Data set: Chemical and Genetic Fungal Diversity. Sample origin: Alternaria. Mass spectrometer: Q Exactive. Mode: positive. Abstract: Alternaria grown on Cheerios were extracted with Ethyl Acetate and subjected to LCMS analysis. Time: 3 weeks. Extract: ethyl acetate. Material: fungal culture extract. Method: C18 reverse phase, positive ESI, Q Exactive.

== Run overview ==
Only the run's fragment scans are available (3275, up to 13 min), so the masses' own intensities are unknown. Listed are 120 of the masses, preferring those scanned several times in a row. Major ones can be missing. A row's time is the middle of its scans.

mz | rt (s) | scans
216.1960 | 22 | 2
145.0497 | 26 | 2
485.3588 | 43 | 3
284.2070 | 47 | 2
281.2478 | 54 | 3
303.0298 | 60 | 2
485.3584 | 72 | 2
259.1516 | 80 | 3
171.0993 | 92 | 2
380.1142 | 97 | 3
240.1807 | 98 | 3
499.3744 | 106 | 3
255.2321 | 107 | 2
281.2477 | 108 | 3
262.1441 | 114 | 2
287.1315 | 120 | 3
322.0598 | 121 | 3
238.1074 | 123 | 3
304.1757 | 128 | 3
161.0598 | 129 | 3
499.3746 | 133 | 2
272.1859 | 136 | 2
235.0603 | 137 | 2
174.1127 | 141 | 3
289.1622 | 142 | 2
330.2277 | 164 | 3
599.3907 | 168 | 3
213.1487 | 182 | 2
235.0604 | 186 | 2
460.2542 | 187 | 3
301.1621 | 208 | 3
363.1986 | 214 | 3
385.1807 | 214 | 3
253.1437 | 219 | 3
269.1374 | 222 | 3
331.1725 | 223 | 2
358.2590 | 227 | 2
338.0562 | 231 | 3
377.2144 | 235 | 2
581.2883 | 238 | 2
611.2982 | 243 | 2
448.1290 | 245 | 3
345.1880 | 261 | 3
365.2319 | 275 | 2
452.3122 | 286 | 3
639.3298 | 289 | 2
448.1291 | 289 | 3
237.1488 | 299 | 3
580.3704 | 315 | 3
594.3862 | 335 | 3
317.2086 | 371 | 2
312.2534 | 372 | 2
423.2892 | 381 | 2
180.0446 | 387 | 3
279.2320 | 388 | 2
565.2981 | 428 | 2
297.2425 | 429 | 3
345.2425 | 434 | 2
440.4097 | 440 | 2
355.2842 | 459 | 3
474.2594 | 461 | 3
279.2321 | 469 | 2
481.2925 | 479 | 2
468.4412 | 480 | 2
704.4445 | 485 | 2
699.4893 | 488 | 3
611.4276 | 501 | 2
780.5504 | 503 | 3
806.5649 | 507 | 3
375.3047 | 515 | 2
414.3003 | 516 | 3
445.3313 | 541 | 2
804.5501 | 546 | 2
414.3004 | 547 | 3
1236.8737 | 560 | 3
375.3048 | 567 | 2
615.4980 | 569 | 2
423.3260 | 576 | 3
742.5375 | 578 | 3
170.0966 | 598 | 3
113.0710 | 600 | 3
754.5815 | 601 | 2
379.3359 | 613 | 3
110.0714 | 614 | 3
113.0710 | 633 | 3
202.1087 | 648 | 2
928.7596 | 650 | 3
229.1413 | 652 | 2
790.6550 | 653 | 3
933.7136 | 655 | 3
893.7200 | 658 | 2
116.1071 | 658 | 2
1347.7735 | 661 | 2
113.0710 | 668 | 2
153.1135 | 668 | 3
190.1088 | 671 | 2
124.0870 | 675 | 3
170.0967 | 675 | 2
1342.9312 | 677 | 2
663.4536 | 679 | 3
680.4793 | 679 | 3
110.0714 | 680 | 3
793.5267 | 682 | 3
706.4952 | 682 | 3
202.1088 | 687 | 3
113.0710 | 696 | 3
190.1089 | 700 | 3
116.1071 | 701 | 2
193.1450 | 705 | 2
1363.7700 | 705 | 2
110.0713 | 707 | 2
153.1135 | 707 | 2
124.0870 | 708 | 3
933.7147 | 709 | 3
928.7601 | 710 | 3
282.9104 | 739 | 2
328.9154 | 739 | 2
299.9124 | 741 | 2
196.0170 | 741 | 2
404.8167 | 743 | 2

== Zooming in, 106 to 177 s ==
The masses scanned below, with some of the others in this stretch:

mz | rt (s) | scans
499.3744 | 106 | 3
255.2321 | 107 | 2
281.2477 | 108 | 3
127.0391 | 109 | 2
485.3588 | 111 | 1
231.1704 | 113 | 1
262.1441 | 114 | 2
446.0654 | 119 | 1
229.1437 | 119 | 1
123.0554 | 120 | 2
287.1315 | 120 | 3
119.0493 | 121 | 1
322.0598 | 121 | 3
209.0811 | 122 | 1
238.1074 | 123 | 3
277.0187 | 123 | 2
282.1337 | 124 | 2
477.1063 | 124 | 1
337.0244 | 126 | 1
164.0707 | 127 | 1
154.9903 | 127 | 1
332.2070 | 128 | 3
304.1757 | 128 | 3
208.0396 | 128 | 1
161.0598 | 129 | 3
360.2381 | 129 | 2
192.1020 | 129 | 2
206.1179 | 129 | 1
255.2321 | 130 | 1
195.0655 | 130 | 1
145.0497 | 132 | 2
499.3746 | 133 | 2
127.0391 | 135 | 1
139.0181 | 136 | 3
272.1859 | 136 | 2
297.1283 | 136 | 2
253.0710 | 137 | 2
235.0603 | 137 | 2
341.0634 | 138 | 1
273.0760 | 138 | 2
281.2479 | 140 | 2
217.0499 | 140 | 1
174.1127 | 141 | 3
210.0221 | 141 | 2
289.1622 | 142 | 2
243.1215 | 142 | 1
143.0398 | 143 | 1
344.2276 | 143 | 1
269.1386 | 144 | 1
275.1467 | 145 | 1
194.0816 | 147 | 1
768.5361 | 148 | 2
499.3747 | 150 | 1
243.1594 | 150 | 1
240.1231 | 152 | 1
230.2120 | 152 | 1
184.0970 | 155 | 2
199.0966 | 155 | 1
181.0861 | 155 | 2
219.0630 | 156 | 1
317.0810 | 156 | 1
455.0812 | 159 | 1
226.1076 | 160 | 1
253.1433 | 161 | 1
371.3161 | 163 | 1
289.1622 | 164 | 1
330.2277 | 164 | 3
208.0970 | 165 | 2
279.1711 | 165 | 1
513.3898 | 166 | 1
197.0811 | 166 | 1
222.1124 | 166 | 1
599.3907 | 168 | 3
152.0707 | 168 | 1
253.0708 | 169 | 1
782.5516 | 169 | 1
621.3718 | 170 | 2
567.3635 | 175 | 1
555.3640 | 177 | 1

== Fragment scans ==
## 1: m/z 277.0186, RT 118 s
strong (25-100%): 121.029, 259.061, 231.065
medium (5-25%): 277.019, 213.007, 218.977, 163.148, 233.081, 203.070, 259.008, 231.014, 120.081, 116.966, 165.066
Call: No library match. Formula: undetermined. Losses from the precursor: H2O to 259.008, CH2O2 to 231.014.

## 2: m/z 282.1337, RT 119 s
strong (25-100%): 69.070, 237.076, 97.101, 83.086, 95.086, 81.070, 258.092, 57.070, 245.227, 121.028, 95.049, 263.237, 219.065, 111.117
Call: Ion C14H20NO5+, likely [M+NH4]+ of C14H16O5; structure open.
Peaks:
m/z 237.076 C12H13O5+ (loss of C2H7N)
m/z 219.065 C12H11O4+
m/z 121.028 C7H5O2+ (loss of C7H15NO3)
m/z 111.117 C8H15+ (loss of C6H5NO5)
m/z 97.101 C7H13+ (loss of C7H7NO5)
m/z 95.086 C7H11+ (loss of C7H9NO5)
m/z 95.049 C6H7O+ (loss of C8H13NO4)
m/z 83.086 C6H11+ (loss of C8H9NO5)
m/z 81.070 C6H9+
m/z 69.070 C5H9+
m/z 57.070 C4H9+
Possible structures for C14H16O5 [M+NH4]+ (probability):
ethyl 4,6-dimethoxy-3-methyl-1-benzofuran-2-carboxylate, CCOC(=O)c1oc2cc(OC)cc(OC)c2c1C 0.12
CCOC(=O)c1c(C)oc2cc(OCC)c(O)cc12 0.08
ethyl 5,6-dimethoxy-2-methyl-1-benzofuran-3-carboxylate, CCOC(=O)c1c(C)oc2cc(OC)c(OC)cc12 0.08
other 0.72

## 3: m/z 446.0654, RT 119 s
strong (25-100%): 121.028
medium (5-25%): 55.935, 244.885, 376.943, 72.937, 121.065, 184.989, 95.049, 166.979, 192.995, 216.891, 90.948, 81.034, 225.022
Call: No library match. Formula: undetermined. Fragments with one fitting formula: 121.065 C8H9O+, 95.049 C6H7O+, 81.034 C5H5O+.

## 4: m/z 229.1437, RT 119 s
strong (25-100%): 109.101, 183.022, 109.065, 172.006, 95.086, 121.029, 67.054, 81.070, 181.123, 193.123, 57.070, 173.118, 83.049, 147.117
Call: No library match. Formula: undetermined. Losses from the precursor: 2 H2O to 193.123. Fragments with one fitting formula: 173.118 C9H17O3+, 109.101 C8H13+, 109.065 C7H9O+, 95.086 C7H11+, 83.049 C5H7O+, 81.070 C6H9+, 67.054 C5H7+, 57.070 C4H9+.

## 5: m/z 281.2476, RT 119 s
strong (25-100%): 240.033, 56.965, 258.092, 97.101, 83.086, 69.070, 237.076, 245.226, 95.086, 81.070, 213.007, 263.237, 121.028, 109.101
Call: Ion formula C18H33O2+; adduct and structure open.
Peaks:
m/z 263.237 C18H31O+ (loss of H2O)
m/z 245.226 C18H29+ (loss of 2 H2O)
m/z 109.101 C8H13+ (loss of C10H20O2)
m/z 97.101 C7H13+ (loss of C11H20O2)
m/z 95.086 C7H11+ (loss of C11H22O2)
m/z 83.086 C6H11+ (loss of C12H22O2)
m/z 81.070 C6H9+
m/z 69.070 C5H9+

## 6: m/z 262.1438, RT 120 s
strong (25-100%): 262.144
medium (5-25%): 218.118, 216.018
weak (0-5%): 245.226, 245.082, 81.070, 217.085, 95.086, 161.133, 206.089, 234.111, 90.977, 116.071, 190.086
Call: Ion formula probably C15H20NO3+.
Peaks:
m/z 262.144 precursor
m/z 218.118 C13H16NO2+ (loss of C2H4O)
m/z 217.085 C13H13O3+ (loss of C2H7N)
m/z 190.086 C11H12NO2+ (loss of C4H8O)
m/z 161.133 C12H17+ (loss of C3H3NO3)
m/z 116.071 C5H10NO2+ (loss of C10H10O)
m/z 95.086 C7H11+ (loss of C8H9NO3)
m/z 81.070 C6H9+ (loss of C9H11NO3)

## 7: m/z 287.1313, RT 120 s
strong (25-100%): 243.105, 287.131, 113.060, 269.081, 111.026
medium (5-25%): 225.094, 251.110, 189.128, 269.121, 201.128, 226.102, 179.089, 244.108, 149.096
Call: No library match. Ranked ion formulas (unconfirmed): C14H23O4S+, score 0.87. If C14H23O4S+: assigned ions: 269.121 C14H21O3S+, 251.110 C14H19O2S+, 243.105 C12H19O3S+, 225.094 C12H17O2S+, 201.128 C14H17O+, 189.128 C13H17O+, 179.089 C11H15S+, 149.096 C10H13O+, 113.060 C6H9O2+, 111.026 C6H7S+. Losses from the precursor: H2O to 269.121, 2 H2O to 251.110.

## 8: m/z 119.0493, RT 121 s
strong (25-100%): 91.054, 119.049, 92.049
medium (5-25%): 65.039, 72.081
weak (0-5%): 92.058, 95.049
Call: Ion formula C8H7O+; adduct and structure open.
Peaks:
m/z 119.049 precursor
m/z 91.054 C7H7+ (loss of CO)
m/z 65.039 C5H5+ (loss of C3H2O)

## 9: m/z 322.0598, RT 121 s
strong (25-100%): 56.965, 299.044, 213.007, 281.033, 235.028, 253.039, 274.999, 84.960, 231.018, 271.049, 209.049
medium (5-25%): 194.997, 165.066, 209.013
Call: Likely calcium adduct ion: CaC13H16NO6+.

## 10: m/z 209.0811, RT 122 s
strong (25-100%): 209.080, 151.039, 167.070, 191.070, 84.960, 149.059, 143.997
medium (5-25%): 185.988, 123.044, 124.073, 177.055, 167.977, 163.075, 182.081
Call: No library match. Ranked ion formulas (unconfirmed): C11H13O4+, score 0.87. If C11H13O4+: fragments: 191.070 C11H11O3+, 177.055 C10H9O3+, 167.070 C9H11O3+, 163.075 C10H11O2+, 151.039 C8H7O3+, 149.059 C9H9O2+, 123.044 C7H7O2+. Losses from the precursor: H2O to 191.070, CH4O to 177.055, C2H2O to 167.070, C2H4O2 to 149.059.

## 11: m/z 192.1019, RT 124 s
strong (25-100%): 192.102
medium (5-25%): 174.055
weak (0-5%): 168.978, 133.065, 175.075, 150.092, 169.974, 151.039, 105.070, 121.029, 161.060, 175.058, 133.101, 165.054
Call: Ion formula C11H14NO2+; adduct and structure open. This scan alone may not settle the call.

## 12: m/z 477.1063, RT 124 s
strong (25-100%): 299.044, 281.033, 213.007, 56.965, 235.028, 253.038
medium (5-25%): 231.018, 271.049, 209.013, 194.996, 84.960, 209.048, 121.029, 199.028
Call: Reads as metal adduct ion.

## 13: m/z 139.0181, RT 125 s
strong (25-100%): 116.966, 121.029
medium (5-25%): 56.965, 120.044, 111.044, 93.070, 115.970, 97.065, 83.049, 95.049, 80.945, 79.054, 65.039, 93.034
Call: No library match. Formula: undetermined. Fragments with one fitting formula: 65.039 C5H5+.

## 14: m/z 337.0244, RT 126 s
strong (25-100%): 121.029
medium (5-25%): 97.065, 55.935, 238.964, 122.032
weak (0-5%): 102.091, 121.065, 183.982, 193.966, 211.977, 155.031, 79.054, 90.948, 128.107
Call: Likely iron adduct ion: FeC13H15NO6+. This scan alone may not settle the call.

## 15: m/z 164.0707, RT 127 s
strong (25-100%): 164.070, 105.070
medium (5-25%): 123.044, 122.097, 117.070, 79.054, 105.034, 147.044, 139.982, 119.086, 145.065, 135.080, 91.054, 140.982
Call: Ion formula probably C9H10NO2+.
Peaks:
m/z 164.070 precursor
m/z 147.044 C9H7O2+ (loss of NH3)
m/z 123.044 C7H7O2+ (loss of C2H3N)
m/z 105.070 C8H9+ (loss of CHNO2)
m/z 105.034 C7H5O+ (loss of C2H5NO)
m/z 91.054 C7H7+ (loss of C2H3NO2)
m/z 79.054 C6H7+ (loss of C3H3NO2)

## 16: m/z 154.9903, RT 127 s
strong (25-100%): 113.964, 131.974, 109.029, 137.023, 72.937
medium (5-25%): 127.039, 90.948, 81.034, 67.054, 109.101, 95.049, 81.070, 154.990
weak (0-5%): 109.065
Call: Likely iron adduct ion: FeC4H7N2O+.

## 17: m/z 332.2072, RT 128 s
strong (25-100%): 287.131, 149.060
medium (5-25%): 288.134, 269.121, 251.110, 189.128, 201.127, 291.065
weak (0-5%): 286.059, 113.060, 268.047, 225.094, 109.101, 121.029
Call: Ion formula probably C16H30NO6+. This scan alone may not settle the call. Some main peaks are unassigned, so the spectrum may be mixed.

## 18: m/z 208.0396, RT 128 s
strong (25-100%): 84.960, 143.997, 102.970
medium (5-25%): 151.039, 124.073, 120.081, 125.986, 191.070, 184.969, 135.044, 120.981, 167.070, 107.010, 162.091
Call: Reads as inorganic or metal-containing ion. This scan alone may not settle the call.

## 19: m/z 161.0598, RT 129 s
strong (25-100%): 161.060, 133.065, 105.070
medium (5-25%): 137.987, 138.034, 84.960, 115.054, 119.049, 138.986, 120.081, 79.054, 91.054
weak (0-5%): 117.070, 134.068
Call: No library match. Ranked ion formulas (unconfirmed): C10H9O2+, score 0.92. If C10H9O2+: fragment formulas: 133.065 C9H9O+, 119.049 C8H7O+, 117.070 C9H9+, 115.054 C9H7+, 105.070 C8H9+, 91.054 C7H7+, 79.054 C6H7+. Losses from the precursor: CO to 133.065, C2H2O to 119.049, CH2O2 to 115.054.

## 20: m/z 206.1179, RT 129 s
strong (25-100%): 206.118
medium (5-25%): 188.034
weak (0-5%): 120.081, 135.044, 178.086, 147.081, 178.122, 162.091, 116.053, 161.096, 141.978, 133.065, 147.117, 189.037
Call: Ion formula probably C12H16NO2+.
Peaks:
m/z 206.118 precursor
m/z 178.122 C11H16NO+ (loss of CO)
m/z 178.086 C10H12NO2+ (loss of C2H4)
m/z 162.091 C10H12NO+ (loss of C2H4O)
m/z 161.096 C11H13O+ (loss of CH3NO)
m/z 147.117 C11H15+ (loss of CHNO2)
m/z 147.081 C10H11O+ (loss of C2H5NO)
m/z 135.044 C8H7O2+ (loss of C4H9N)
m/z 133.065 C9H9O+ (loss of C3H7NO)
m/z 120.081 C8H10N+ (loss of C4H6O2)

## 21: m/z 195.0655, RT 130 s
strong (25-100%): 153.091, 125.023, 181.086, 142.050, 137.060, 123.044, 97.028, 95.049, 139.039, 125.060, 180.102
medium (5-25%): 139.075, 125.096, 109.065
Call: Ion C10H11O4+, likely [M+H]+ of C10H10O4; structure open.
Peaks:
m/z 139.075 C8H11O2+ (loss of C2O2)
m/z 139.039 C7H7O3+ (loss of C3H4O)
m/z 137.060 C8H9O2+ (loss of C2H2O2)
m/z 125.060 C7H9O2+ (loss of C3H2O2)
m/z 125.023 C6H5O3+ (loss of C4H6O)
m/z 123.044 C7H7O2+ (loss of C3H4O2)
m/z 109.065 C7H9O+ (loss of C3H2O3)
m/z 97.028 C5H5O2+ (loss of C5H6O2)
m/z 95.049 C6H7O+ (loss of C4H4O3)

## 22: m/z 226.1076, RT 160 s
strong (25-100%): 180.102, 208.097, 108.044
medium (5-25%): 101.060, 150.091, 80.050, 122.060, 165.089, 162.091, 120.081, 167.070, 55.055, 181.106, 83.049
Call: Ion C11H16NO4+, likely [M+H]+ of C11H15NO4; structure open.
Peaks:
m/z 208.097 C11H14NO3+ (loss of H2O)
m/z 180.102 C10H14NO2+ (loss of CH2O2)
m/z 167.070 C9H11O3+ (loss of C2H5NO)
m/z 162.091 C10H12NO+ (loss of CH2O2 + H2O)
m/z 150.091 C9H12NO+ (loss of C2H4O3)
m/z 122.060 C7H8NO+ (loss of C4H8O3)
m/z 120.081 C8H10N+ (loss of C3H6O4)
m/z 108.044 C6H6NO+ (loss of C5H10O3)
m/z 101.060 C5H9O2+ (loss of C6H7NO2)
m/z 83.049 C5H7O+ (loss of C6H9NO3)
m/z 80.050 C5H6N+ (loss of C6H10O4)
m/z 55.055 C4H7+ (loss of C7H9NO4)
Possible structures for C11H15NO4 [M+H]+ (probability):
5-[2-formyl-5-(hydroxymethyl)pyrrol-1-yl]pentanoic acid, O=Cc1ccc(CO)n1CCCCC(=O)O (in silico) 0.11
other 0.89

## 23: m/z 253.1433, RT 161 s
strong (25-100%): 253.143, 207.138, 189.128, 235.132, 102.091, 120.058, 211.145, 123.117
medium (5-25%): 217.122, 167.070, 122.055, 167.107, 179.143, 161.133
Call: Ion C14H21O4+, likely [M+H]+ of C14H20O4; structure open.
Peaks:
m/z 253.143 precursor
m/z 235.132 C14H19O3+ (loss of H2O)
m/z 217.122 C14H17O2+ (loss of 2 H2O)
m/z 207.138 C13H19O2+ (loss of CH2O2)
m/z 189.128 C13H17O+ (loss of CH2O2 + H2O)
m/z 179.143 C12H19O+ (loss of C2H2O3)
m/z 167.107 C10H15O2+ (loss of C4H6O2)
m/z 167.070 C9H11O3+ (loss of C5H10O)
m/z 161.133 C12H17+ (loss of C2H4O4)
m/z 123.117 C9H15+ (loss of C5H6O4)
m/z 120.058 C8H8O+•
Possible structures for C14H20O4 [M+H]+ (probability):
CC(C)=CCCC1=CCC(C(=O)O)C(C(=O)O)C1 0.16
Chaetolactone, CCCC1(C2=C(C)C(=O)C(C)C2)OC(=O)CC1O 0.05
Gracilioether F, CCC1CC2(CC)OC(=O)C3(CC)OC(=O)C1C23 0.03
Nebularic acid B, CC1(C)CCCC2(C)C1CC(=O)C1(C(=O)O)OC12 0.03
other 0.73

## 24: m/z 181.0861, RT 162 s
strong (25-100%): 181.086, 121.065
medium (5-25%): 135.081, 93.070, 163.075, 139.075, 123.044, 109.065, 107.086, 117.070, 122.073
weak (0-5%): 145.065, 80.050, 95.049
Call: Ion formula C10H13O3+; adduct and structure open.
Peaks:
m/z 181.086 precursor
m/z 163.075 C10H11O2+ (loss of H2O)
m/z 145.065 C10H9O+ (loss of 2 H2O)
m/z 139.075 C8H11O2+ (loss of C2H2O)
m/z 135.081 C9H11O+ (loss of CH2O2)
m/z 123.044 C7H7O2+ (loss of C3H6O)
m/z 122.073 C8H10O+•
m/z 121.065 C8H9O+ (loss of C2H4O2)
m/z 117.070 C9H9+ (loss of CH2O2 + H2O)
m/z 109.065 C7H9O+ (loss of C3H4O2)
m/z 107.086 C8H11+ (loss of C2H2O3)
m/z 95.049 C6H7O+ (loss of C4H6O2)
m/z 93.070 C7H9+ (loss of C3H4O3)

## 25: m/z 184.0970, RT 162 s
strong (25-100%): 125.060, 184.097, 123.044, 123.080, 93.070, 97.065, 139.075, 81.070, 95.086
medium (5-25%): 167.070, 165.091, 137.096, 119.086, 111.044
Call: Ion formula C9H14NO3+; adduct and structure open.
Peaks:
m/z 184.097 precursor
m/z 167.070 C9H11O3+ (loss of NH3)
m/z 139.075 C8H11O2+ (loss of CH3NO)
m/z 125.060 C7H9O2+ (loss of C2H5NO)
m/z 123.080 C8H11O+ (loss of CH3NO2)
m/z 123.044 C7H7O2+ (loss of C2H7NO)
m/z 111.044 C6H7O2+ (loss of C3H7NO)
m/z 97.065 C6H9O+ (loss of C3H5NO2)
m/z 95.086 C7H11+ (loss of C2H3NO3)
m/z 93.070 C7H9+ (loss of C2H5NO3)
m/z 81.070 C6H9+ (loss of C3H5NO3)

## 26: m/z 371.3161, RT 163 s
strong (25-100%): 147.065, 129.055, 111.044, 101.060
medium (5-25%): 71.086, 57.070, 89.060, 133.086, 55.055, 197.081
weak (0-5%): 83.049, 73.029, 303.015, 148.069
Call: Neutral formula C22H42O4 ([M+H]+); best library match Di(2-ethylhexyl) adipate, SMILES C(C)C(CCCC)COC(=O)CCCCC(=O)OCC(CC)CCCC.
Peaks:
m/z 147.065 C6H11O4+
m/z 129.055 C6H9O3+
m/z 111.044 C6H7O2+
m/z 101.060 C5H9O2+
m/z 71.086 C5H11+
m/z 57.070 C4H9+
m/z 55.055 C4H7+

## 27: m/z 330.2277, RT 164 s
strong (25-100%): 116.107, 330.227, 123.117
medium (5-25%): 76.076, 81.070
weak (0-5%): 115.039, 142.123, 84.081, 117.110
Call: Ion C17H32NO5+, likely [M+H]+ of C17H31NO5; structure open. Likely class: Fatty Acyls.
Peaks:
m/z 330.227 precursor
m/z 142.123 C8H16NO+ (loss of C9H16O4)
m/z 123.117 C9H15+
m/z 116.107 C6H14NO+
m/z 115.039 C5H7O3+
m/z 81.070 C6H9+
m/z 76.076 C3H10NO+
Possible structures for C17H31NO5 [M+H]+ (probability):
COCCN1C(C)(C)CC(OC(=O)CCCC(=O)O)CC1(C)C (in silico) 0.09
COCCN1C(C)(C)CC(OC(=O)CCC(=O)OC)CC1(C)C (in silico) 0.06
other 0.85

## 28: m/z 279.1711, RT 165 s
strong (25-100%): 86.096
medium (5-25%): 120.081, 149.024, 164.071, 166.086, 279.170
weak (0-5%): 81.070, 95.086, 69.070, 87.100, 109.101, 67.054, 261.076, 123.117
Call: Ion C15H23N2O3+, likely [M+H]+ of C15H22N2O3; structure open.
Peaks:
m/z 279.170 precursor
m/z 166.086 C9H12NO2+ (loss of C6H11NO)
m/z 164.071 C9H10NO2+ (loss of C6H13NO)
m/z 149.024 C8H5O3+ (loss of C7H18N2)
m/z 120.081 C8H10N+ (loss of C7H13NO3)
m/z 95.086 C7H11+ (loss of C8H12N2O3)
m/z 86.096 C5H12N+ (loss of C10H11NO3)
m/z 81.070 C6H9+ (loss of C9H14N2O3)
m/z 69.070 C5H9+
Possible structures for C15H22N2O3 [M+H]+ (probability):
H-Ile-Phe, CCC(C)C(N)C(=O)NC(Cc1ccccc1)C(=O)O 0.17
H-Leu-Phe-OH, CC(C)CC(N)C(=O)NC(Cc1ccccc1)C(=O)O 0.06
other 0.77

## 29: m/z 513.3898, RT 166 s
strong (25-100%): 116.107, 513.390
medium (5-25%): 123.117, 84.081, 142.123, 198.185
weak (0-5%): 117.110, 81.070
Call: Ion formula C28H53N2O6+; adduct and structure open.
Peaks:
m/z 513.390 precursor
m/z 198.185 C12H24NO+
m/z 142.123 C8H16NO+
m/z 123.117 C9H15+
m/z 116.107 C6H14NO+
m/z 84.081 C5H10N+

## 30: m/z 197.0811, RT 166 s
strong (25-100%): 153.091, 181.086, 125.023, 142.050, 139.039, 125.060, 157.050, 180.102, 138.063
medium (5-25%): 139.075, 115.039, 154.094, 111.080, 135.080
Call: Ion formula C10H13O4+; adduct and structure open.
Peaks:
m/z 157.050 C7H9O4+ (loss of C3H4)
m/z 153.091 C9H13O2+ (loss of CO2)
m/z 139.075 C8H11O2+ (loss of C2H2O2)
m/z 139.039 C7H7O3+ (loss of C3H6O)
m/z 135.080 C9H11O+ (loss of CH2O3)
m/z 125.060 C7H9O2+ (loss of C3H4O2)
m/z 125.023 C6H5O3+ (loss of C4H8O)
m/z 115.039 C5H7O3+ (loss of C5H6O)
m/z 111.080 C7H11O+ (loss of C3H2O3)

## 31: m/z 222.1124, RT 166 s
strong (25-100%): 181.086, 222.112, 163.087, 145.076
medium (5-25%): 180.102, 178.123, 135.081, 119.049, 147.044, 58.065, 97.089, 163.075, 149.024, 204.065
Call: Ion formula C12H16NO3+; adduct and structure open.
Peaks:
m/z 222.112 precursor
m/z 181.086 C10H13O3+ (loss of C2H3N)
m/z 180.102 C10H14NO2+ (loss of C2H2O)
m/z 178.123 C11H16NO+ (loss of CO2)
m/z 163.075 C10H11O2+ (loss of C2H5NO)
m/z 149.024 C8H5O3+ (loss of C4H11N)
m/z 147.044 C9H7O2+ (loss of C3H9NO)
m/z 135.081 C9H11O+ (loss of C3H5NO2)
m/z 119.049 C8H7O+ (loss of C4H9NO2)
m/z 58.065 C3H8N+ (loss of C9H8O3)

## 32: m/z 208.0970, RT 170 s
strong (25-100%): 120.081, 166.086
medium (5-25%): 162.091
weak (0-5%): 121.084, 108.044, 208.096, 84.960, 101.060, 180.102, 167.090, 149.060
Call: Appears at about the same time as scan 22, and the two masses fit one molecule, C11H15NO4, as [M+H]+ there and [M+H-H2O]+ here. Going by this scan only: Neutral formula C11H13NO3 ([M+H]+); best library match N-acetylphenylalanine, SMILES CC(=O)NC(Cc1ccccc1)C(=O)O.
Peaks:
m/z 208.096 precursor
m/z 166.086 C9H12NO2+ (loss of C2H2O)
m/z 162.091 C10H12NO+ (loss of CH2O2)
m/z 149.060 C9H9O2+ (loss of C2H5NO)
m/z 120.081 C8H10N+ phenylalanine immonium

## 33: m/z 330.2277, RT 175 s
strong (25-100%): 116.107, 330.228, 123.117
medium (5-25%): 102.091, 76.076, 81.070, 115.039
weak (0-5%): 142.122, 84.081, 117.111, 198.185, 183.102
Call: Ion C17H32NO5+, likely [M+H]+ of C17H31NO5; structure open. Likely class: Fatty Acyls.
Peaks:
m/z 330.228 precursor
m/z 142.122 C8H16NO+ (loss of C9H16O4)
m/z 123.117 C9H15+
m/z 116.107 C6H14NO+
m/z 115.039 C5H7O3+
m/z 102.091 C5H12NO+
m/z 84.081 C5H10N+
m/z 81.070 C6H9+
m/z 76.076 C3H10NO+
Possible structures for C17H31NO5 [M+H]+ (probability):
COCCN1C(C)(C)CC(OC(=O)CCCC(=O)O)CC1(C)C (in silico) 0.09
COCCN1C(C)(C)CC(OC(=O)CCC(=O)OC)CC1(C)C (in silico) 0.06
other 0.85

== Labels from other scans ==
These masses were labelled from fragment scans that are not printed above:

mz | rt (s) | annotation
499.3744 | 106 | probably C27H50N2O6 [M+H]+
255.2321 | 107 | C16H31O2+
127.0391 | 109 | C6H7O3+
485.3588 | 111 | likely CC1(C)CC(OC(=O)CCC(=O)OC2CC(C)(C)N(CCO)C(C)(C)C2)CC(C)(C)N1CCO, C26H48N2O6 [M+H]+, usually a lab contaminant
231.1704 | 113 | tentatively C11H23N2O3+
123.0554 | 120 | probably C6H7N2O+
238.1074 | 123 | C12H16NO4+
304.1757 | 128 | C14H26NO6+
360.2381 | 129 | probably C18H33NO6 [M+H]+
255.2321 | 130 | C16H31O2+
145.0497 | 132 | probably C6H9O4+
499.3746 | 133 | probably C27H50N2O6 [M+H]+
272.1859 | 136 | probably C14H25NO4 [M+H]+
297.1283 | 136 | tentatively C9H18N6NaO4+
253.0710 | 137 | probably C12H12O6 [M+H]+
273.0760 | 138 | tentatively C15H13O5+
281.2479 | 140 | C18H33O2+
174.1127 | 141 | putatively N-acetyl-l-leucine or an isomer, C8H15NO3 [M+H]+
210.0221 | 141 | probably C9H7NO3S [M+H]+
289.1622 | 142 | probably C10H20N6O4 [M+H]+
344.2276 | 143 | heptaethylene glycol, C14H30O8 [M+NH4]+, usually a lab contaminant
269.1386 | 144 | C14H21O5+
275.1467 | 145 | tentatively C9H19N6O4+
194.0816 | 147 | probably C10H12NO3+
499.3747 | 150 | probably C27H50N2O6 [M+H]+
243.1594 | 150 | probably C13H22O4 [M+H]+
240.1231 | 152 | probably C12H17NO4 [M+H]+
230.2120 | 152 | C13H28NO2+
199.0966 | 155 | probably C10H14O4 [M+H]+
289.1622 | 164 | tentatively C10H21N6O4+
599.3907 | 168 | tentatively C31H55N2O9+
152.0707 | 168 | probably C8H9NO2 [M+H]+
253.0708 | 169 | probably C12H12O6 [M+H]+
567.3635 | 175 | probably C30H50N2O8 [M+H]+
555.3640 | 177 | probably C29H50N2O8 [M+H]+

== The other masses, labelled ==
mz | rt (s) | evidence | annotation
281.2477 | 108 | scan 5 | C18H33O2+
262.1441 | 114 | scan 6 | tentatively C15H20NO3+
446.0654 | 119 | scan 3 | unknown
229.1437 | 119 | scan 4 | unknown
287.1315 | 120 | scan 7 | unknown
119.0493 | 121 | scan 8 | C8H7O+
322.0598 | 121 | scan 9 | probably a calcium adduct ion
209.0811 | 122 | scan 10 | unknown
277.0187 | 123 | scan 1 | unknown
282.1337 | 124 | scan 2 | probably C14H16O5 [M+NH4]+
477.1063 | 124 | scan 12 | probably a metal adduct ion
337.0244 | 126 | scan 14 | probably an iron adduct ion
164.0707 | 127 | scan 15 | tentatively C9H10NO2+
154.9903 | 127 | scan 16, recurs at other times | probably an iron adduct ion (perhaps background, or a peak's tail)
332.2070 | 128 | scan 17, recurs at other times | tentatively C16H30NO6+ (the spectrum may be mixed) (perhaps background, or a peak's tail)
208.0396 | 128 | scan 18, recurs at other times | probably an inorganic or metal-containing ion (perhaps background, or a peak's tail)
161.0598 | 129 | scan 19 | unknown
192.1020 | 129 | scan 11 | probably C11H14NO2+
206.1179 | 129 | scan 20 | tentatively C12H16NO2+
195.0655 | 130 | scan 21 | probably C10H10O4 [M+H]+
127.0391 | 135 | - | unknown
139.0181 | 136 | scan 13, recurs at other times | unknown (perhaps background, or a peak's tail)
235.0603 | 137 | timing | probably [M+H-H2O]+ of the molecule that gives 253.0710 (C12H12O6)
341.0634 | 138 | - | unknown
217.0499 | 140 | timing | probably [M+H-2H2O]+ of the molecule that gives 253.0710 (C12H12O6)
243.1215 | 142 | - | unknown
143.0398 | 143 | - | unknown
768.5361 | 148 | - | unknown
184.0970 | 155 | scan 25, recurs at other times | C9H14NO3+ (perhaps background, or a peak's tail)
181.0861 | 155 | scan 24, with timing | probably [M+H-H2O]+ of the molecule that gives 199.0966 (C10H14O4)
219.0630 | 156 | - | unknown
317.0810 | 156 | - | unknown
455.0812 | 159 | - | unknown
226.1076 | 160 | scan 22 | probably C11H15NO4 [M+H]+
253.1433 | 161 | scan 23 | probably C14H20O4 [M+H]+
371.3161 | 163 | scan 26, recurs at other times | putatively Di(2-ethylhexyl) adipate, C22H42O4 [M+H]+, usually a lab contaminant (perhaps background, or a peak's tail)
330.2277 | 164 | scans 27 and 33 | probably C17H31NO5 [M+H]+
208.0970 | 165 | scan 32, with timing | putatively N-acetylphenylalanine, C11H13NO3 [M+H]+, though it may just be [M+H-H2O]+ of the molecule that gives 226.1076 (C11H15NO4)
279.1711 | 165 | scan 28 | probably C15H22N2O3 [M+H]+
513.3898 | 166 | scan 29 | C28H53N2O6+
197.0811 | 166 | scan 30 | C10H13O4+
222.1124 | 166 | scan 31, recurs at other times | C12H16NO3+ (perhaps background, or a peak's tail)
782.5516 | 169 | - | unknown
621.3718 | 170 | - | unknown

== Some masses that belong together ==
- At 137 s, 3 masses probably come from one molecule, C12H12O6: 253.0710 [M+H]+, 235.0603 [M+H-H2O]+ and 217.0499 [M+H-2H2O]+.
- At 155 s, 2 masses probably come from one molecule, C10H14O4: 199.0966 [M+H]+ and 181.0861 [M+H-H2O]+.